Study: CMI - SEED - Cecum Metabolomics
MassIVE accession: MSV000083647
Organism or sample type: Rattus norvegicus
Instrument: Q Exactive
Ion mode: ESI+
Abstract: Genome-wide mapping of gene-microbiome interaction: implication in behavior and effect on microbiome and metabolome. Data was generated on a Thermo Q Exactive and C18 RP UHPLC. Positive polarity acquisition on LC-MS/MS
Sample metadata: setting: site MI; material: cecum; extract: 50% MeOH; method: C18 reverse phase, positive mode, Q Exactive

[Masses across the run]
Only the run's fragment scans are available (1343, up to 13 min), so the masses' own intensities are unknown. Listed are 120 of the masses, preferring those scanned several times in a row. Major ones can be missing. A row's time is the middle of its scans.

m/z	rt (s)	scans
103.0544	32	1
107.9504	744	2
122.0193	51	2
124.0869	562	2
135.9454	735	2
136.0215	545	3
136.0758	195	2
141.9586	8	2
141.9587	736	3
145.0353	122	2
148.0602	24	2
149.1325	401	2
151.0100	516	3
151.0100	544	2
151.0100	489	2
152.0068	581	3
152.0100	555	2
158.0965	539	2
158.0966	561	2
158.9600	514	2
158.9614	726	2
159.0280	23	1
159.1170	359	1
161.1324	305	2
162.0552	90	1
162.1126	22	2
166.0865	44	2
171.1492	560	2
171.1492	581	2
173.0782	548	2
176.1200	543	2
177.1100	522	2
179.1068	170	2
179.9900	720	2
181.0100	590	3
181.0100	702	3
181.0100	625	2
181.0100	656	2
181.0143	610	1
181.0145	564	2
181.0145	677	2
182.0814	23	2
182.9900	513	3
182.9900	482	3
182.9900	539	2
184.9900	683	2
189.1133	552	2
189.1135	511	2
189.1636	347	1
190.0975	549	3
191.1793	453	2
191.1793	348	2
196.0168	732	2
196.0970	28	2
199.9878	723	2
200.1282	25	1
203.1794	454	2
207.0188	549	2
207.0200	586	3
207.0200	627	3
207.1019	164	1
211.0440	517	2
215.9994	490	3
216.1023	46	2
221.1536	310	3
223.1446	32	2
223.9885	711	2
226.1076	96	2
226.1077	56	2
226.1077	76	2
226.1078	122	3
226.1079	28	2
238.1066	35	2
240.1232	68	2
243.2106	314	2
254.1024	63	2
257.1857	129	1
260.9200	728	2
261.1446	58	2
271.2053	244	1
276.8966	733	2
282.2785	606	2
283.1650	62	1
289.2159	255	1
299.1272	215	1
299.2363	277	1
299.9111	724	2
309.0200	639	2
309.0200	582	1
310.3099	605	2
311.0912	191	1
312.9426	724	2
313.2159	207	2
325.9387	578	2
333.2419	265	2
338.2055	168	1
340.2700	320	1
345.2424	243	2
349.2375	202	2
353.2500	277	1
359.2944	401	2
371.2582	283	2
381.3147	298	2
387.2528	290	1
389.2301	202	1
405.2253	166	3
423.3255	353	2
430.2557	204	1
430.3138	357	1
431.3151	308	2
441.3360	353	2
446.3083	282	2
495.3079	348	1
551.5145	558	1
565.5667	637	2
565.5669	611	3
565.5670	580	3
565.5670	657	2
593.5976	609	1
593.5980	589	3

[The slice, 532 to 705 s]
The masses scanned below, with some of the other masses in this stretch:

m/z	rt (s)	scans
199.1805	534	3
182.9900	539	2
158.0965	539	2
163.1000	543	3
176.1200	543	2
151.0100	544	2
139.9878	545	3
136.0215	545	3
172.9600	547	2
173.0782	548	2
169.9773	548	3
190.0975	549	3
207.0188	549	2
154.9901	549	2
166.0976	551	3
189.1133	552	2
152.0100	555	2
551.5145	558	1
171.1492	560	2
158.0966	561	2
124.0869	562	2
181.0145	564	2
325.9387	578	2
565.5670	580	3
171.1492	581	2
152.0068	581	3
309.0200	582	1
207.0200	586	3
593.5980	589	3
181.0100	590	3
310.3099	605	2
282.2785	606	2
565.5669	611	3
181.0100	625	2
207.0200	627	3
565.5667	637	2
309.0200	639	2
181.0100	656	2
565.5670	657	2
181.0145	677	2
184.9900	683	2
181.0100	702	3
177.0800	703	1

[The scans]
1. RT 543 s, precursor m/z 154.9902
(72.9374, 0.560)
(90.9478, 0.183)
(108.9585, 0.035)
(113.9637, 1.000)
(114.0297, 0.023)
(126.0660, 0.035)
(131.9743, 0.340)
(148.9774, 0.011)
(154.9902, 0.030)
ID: Reads as inorganic or metal-containing ion. Confidence 0.80.

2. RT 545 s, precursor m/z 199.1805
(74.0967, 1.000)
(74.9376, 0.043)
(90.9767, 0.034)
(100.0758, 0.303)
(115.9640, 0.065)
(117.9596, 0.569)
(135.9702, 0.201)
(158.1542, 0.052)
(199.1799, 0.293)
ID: Ion C11H23N2O+, likely [M+H]+ of C11H22N2O; structure open. Confidence 0.76. Class: Organic carbonic acids and derivatives.
Annotated peaks:
199.1799: C11H23N2O+ (precursor)
158.1542: C9H20NO+ (C2H3N lost)
100.0758: C5H10NO+ (C6H13N lost)
74.0967: C4H12N+ (C7H11NO lost)
Ranked candidates for C11H22N2O [M+H]+:
3-cyclohexyl-1,1-diethylurea, CCN(CC)C(=O)NC1CCCCC1 (49%)
other (51%)

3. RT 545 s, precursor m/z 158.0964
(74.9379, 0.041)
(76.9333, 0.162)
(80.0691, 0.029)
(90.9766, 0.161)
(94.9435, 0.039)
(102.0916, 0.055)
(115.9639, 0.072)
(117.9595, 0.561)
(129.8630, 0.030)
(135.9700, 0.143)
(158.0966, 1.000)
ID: Reads as inorganic or metal-containing ion. Confidence 0.80.

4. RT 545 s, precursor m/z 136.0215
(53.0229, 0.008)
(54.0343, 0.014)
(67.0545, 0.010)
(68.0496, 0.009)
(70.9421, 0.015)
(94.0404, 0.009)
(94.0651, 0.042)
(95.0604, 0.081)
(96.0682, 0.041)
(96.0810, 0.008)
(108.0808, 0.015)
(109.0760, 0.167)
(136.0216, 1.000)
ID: Best ion formula, uncertain: C7H6NS+. A better scan would help confirm this.

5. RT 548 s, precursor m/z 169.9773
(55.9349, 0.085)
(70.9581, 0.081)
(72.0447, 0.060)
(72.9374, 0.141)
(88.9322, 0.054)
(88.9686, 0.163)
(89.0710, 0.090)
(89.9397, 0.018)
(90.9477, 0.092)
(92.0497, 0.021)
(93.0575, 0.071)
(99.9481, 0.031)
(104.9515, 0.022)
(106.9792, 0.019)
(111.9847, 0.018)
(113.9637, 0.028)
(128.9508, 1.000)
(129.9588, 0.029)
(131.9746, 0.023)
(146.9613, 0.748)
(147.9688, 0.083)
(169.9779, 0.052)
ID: Reads as inorganic or metal-containing ion. Confidence 0.80.

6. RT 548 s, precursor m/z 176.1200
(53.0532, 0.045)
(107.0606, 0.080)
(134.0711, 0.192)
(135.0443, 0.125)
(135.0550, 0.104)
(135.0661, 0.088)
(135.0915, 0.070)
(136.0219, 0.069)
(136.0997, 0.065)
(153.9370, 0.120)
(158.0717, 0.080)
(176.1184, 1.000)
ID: By mass alone: 135.0915 C8H11N2+, 134.0711 C7H8N3+, 107.0606 C6H7N2+. No formula scored well. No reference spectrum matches.

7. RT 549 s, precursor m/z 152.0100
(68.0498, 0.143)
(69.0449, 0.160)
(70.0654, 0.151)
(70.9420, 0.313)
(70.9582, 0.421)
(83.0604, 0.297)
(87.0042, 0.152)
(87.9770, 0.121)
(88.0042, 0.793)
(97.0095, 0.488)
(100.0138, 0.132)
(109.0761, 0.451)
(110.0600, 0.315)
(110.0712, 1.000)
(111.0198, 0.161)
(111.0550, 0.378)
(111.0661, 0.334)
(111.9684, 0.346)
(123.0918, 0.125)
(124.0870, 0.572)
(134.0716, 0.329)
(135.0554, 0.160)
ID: By mass alone: 68.0498 C4H6N+. No formula scored well. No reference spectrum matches.

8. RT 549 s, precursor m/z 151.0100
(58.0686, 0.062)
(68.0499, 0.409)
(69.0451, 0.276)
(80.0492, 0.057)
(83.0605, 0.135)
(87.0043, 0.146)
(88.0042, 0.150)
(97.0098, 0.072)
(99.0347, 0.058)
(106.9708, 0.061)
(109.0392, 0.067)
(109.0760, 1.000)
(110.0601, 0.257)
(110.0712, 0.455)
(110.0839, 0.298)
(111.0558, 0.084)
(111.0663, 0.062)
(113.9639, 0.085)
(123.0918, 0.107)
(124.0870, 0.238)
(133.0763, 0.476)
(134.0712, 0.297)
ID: No formula scored well. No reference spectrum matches.

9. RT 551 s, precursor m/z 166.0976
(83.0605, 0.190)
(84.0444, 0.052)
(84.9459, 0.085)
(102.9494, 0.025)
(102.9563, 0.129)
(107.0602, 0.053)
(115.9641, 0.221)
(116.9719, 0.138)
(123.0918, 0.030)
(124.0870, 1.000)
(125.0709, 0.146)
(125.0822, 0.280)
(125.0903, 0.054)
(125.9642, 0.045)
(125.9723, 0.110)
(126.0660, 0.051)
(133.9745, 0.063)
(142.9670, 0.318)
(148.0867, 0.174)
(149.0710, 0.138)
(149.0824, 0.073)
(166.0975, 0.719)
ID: Ion C8H12N3O+, likely [M+H]+ of C8H11N3O; structure open. Confidence 0.81.
Annotated peaks:
166.0975: C8H12N3O+ (precursor)
149.0710: C8H9N2O+ (NH3 lost)
148.0867: C8H10N3+ (H2O lost)
126.0660: C5H8N3O+ (C3H4 lost)
125.0709: C6H9N2O+ (C2H3N lost)
124.0870: C6H10N3+ (C2H2O lost)
107.0602: C6H7N2+ (C2H5NO lost)
84.0444: C4H6NO+ (C4H6N2 lost)
83.0605: C4H7N2+ (C4H5NO lost)

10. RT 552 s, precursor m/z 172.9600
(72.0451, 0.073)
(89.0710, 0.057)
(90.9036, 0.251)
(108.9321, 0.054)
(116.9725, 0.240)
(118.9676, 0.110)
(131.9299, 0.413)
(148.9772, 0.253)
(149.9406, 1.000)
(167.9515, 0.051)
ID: Reads as inorganic or metal-containing ion. Confidence 0.80.

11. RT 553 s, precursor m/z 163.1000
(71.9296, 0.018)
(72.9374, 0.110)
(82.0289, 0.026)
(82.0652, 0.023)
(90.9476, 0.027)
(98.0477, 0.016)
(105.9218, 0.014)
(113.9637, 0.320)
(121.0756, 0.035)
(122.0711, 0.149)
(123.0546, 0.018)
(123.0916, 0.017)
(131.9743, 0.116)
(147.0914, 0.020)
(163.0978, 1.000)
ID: No formula scored well. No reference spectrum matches.

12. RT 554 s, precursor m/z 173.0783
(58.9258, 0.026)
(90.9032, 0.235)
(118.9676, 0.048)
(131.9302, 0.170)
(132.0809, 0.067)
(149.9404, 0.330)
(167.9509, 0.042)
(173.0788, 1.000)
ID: Reads as inorganic or metal-containing ion. Confidence 0.80.

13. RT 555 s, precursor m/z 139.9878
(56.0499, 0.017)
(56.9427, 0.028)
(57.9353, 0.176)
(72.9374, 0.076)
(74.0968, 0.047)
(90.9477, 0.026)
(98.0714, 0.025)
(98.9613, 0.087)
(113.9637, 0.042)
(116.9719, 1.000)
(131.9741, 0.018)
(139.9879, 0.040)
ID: Reads as inorganic or metal-containing ion. Confidence 0.80.

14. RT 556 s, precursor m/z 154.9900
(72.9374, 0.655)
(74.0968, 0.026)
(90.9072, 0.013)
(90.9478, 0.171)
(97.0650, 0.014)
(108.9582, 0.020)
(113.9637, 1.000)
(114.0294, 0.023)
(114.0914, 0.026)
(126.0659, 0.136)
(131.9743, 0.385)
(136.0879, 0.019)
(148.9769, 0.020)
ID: Reads as inorganic or metal-containing ion. Confidence 0.80.

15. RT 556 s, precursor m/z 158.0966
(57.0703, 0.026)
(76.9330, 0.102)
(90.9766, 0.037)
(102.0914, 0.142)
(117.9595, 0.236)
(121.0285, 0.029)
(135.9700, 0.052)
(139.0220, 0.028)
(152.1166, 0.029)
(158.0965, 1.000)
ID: Reads as inorganic or metal-containing ion. A better scan would help confirm this. Confidence 0.78.

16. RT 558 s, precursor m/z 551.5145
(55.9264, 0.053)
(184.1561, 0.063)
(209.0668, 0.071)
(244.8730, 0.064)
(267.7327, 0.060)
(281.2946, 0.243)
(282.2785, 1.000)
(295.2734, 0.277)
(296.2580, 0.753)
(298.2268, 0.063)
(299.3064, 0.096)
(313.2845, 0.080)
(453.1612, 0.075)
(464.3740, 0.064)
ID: Best ion formula, uncertain: C34H67N2O3+. Confidence 0.84.
Annotated peaks:
313.2845: C18H37N2O2+
299.3064: C18H39N2O+
296.2580: C18H34NO2+
295.2734: C18H35N2O+
282.2785: C18H36NO+
281.2946: C18H37N2+

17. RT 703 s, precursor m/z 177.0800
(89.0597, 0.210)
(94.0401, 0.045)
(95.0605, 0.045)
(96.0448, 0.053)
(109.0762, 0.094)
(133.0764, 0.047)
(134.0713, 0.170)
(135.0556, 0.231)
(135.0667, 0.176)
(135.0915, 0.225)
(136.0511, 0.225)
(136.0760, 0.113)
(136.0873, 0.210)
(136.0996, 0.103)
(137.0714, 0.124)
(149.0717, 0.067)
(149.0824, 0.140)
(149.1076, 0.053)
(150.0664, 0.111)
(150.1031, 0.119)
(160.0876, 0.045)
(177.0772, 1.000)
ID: Best ion formula, uncertain: C8H9N4O+. Confidence 0.88.
Annotated peaks:
177.0772: C8H9N4O+ (precursor)
150.0664: C7H8N3O+ (HCN lost)
149.0824: C7H9N4+ (CO lost)
137.0714: C7H9N2O+ (CN2 lost)
136.0511: C6H6N3O+ (C2H3N lost)
135.0667: C6H7N4+ (C2H2O lost)
135.0556: C7H7N2O+ (CH2N2 lost)
134.0713: C7H8N3+ (HNCO lost)
109.0762: C6H9N2+ (C2N2O lost)
96.0448: C5H6NO+ (C3H3N3 lost)
95.0605: C5H7N2+ (C3H2N2O lost)
94.0401: C4H4N3+ (C4H5NO lost)

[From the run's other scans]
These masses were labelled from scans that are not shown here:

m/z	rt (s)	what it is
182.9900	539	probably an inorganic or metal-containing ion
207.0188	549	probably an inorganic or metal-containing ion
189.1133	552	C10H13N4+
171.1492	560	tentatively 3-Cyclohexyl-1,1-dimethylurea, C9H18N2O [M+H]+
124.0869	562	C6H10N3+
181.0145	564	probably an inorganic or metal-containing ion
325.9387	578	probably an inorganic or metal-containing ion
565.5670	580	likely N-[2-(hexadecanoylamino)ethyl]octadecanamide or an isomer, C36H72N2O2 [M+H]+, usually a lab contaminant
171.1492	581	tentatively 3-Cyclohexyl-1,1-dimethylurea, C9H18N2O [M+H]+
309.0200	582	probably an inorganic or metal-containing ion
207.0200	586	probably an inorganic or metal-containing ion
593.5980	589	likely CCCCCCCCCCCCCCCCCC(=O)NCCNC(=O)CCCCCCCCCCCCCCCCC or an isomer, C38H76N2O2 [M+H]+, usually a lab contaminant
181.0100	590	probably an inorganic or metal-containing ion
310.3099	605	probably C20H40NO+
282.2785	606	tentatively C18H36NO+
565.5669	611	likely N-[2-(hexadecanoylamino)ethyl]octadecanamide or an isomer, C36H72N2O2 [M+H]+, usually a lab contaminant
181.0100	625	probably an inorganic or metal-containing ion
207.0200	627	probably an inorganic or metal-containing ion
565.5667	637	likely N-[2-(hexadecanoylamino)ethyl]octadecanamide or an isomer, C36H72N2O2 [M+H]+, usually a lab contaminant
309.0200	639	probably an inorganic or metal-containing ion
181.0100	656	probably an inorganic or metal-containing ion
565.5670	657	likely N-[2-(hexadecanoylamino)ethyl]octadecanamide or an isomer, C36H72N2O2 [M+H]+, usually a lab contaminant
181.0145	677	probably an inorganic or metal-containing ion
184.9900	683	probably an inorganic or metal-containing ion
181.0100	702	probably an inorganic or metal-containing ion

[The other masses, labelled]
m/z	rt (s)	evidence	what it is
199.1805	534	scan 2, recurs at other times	probably C11H22N2O [M+H]+ (perhaps background, or a peak's tail)
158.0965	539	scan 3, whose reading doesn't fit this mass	unlabelled
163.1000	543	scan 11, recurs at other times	unlabelled (perhaps background, or a peak's tail)
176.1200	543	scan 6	unlabelled
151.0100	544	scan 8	unlabelled
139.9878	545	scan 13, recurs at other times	probably an inorganic or metal-containing ion (perhaps background, or a peak's tail)
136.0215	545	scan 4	tentatively C7H6NS+
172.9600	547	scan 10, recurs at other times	probably an inorganic or metal-containing ion (perhaps background, or a peak's tail)
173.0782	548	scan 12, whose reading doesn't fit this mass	unlabelled
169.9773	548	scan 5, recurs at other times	probably an inorganic or metal-containing ion (perhaps background, or a peak's tail)
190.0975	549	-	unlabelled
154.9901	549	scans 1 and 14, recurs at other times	probably an inorganic or metal-containing ion (perhaps background, or a peak's tail)
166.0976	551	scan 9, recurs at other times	probably C8H11N3O [M+H]+ (perhaps background, or a peak's tail)
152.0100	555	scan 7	unlabelled
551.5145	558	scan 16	tentatively C34H67N2O3+
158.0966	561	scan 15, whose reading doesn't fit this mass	unlabelled
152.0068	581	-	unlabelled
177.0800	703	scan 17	tentatively C8H9N4O+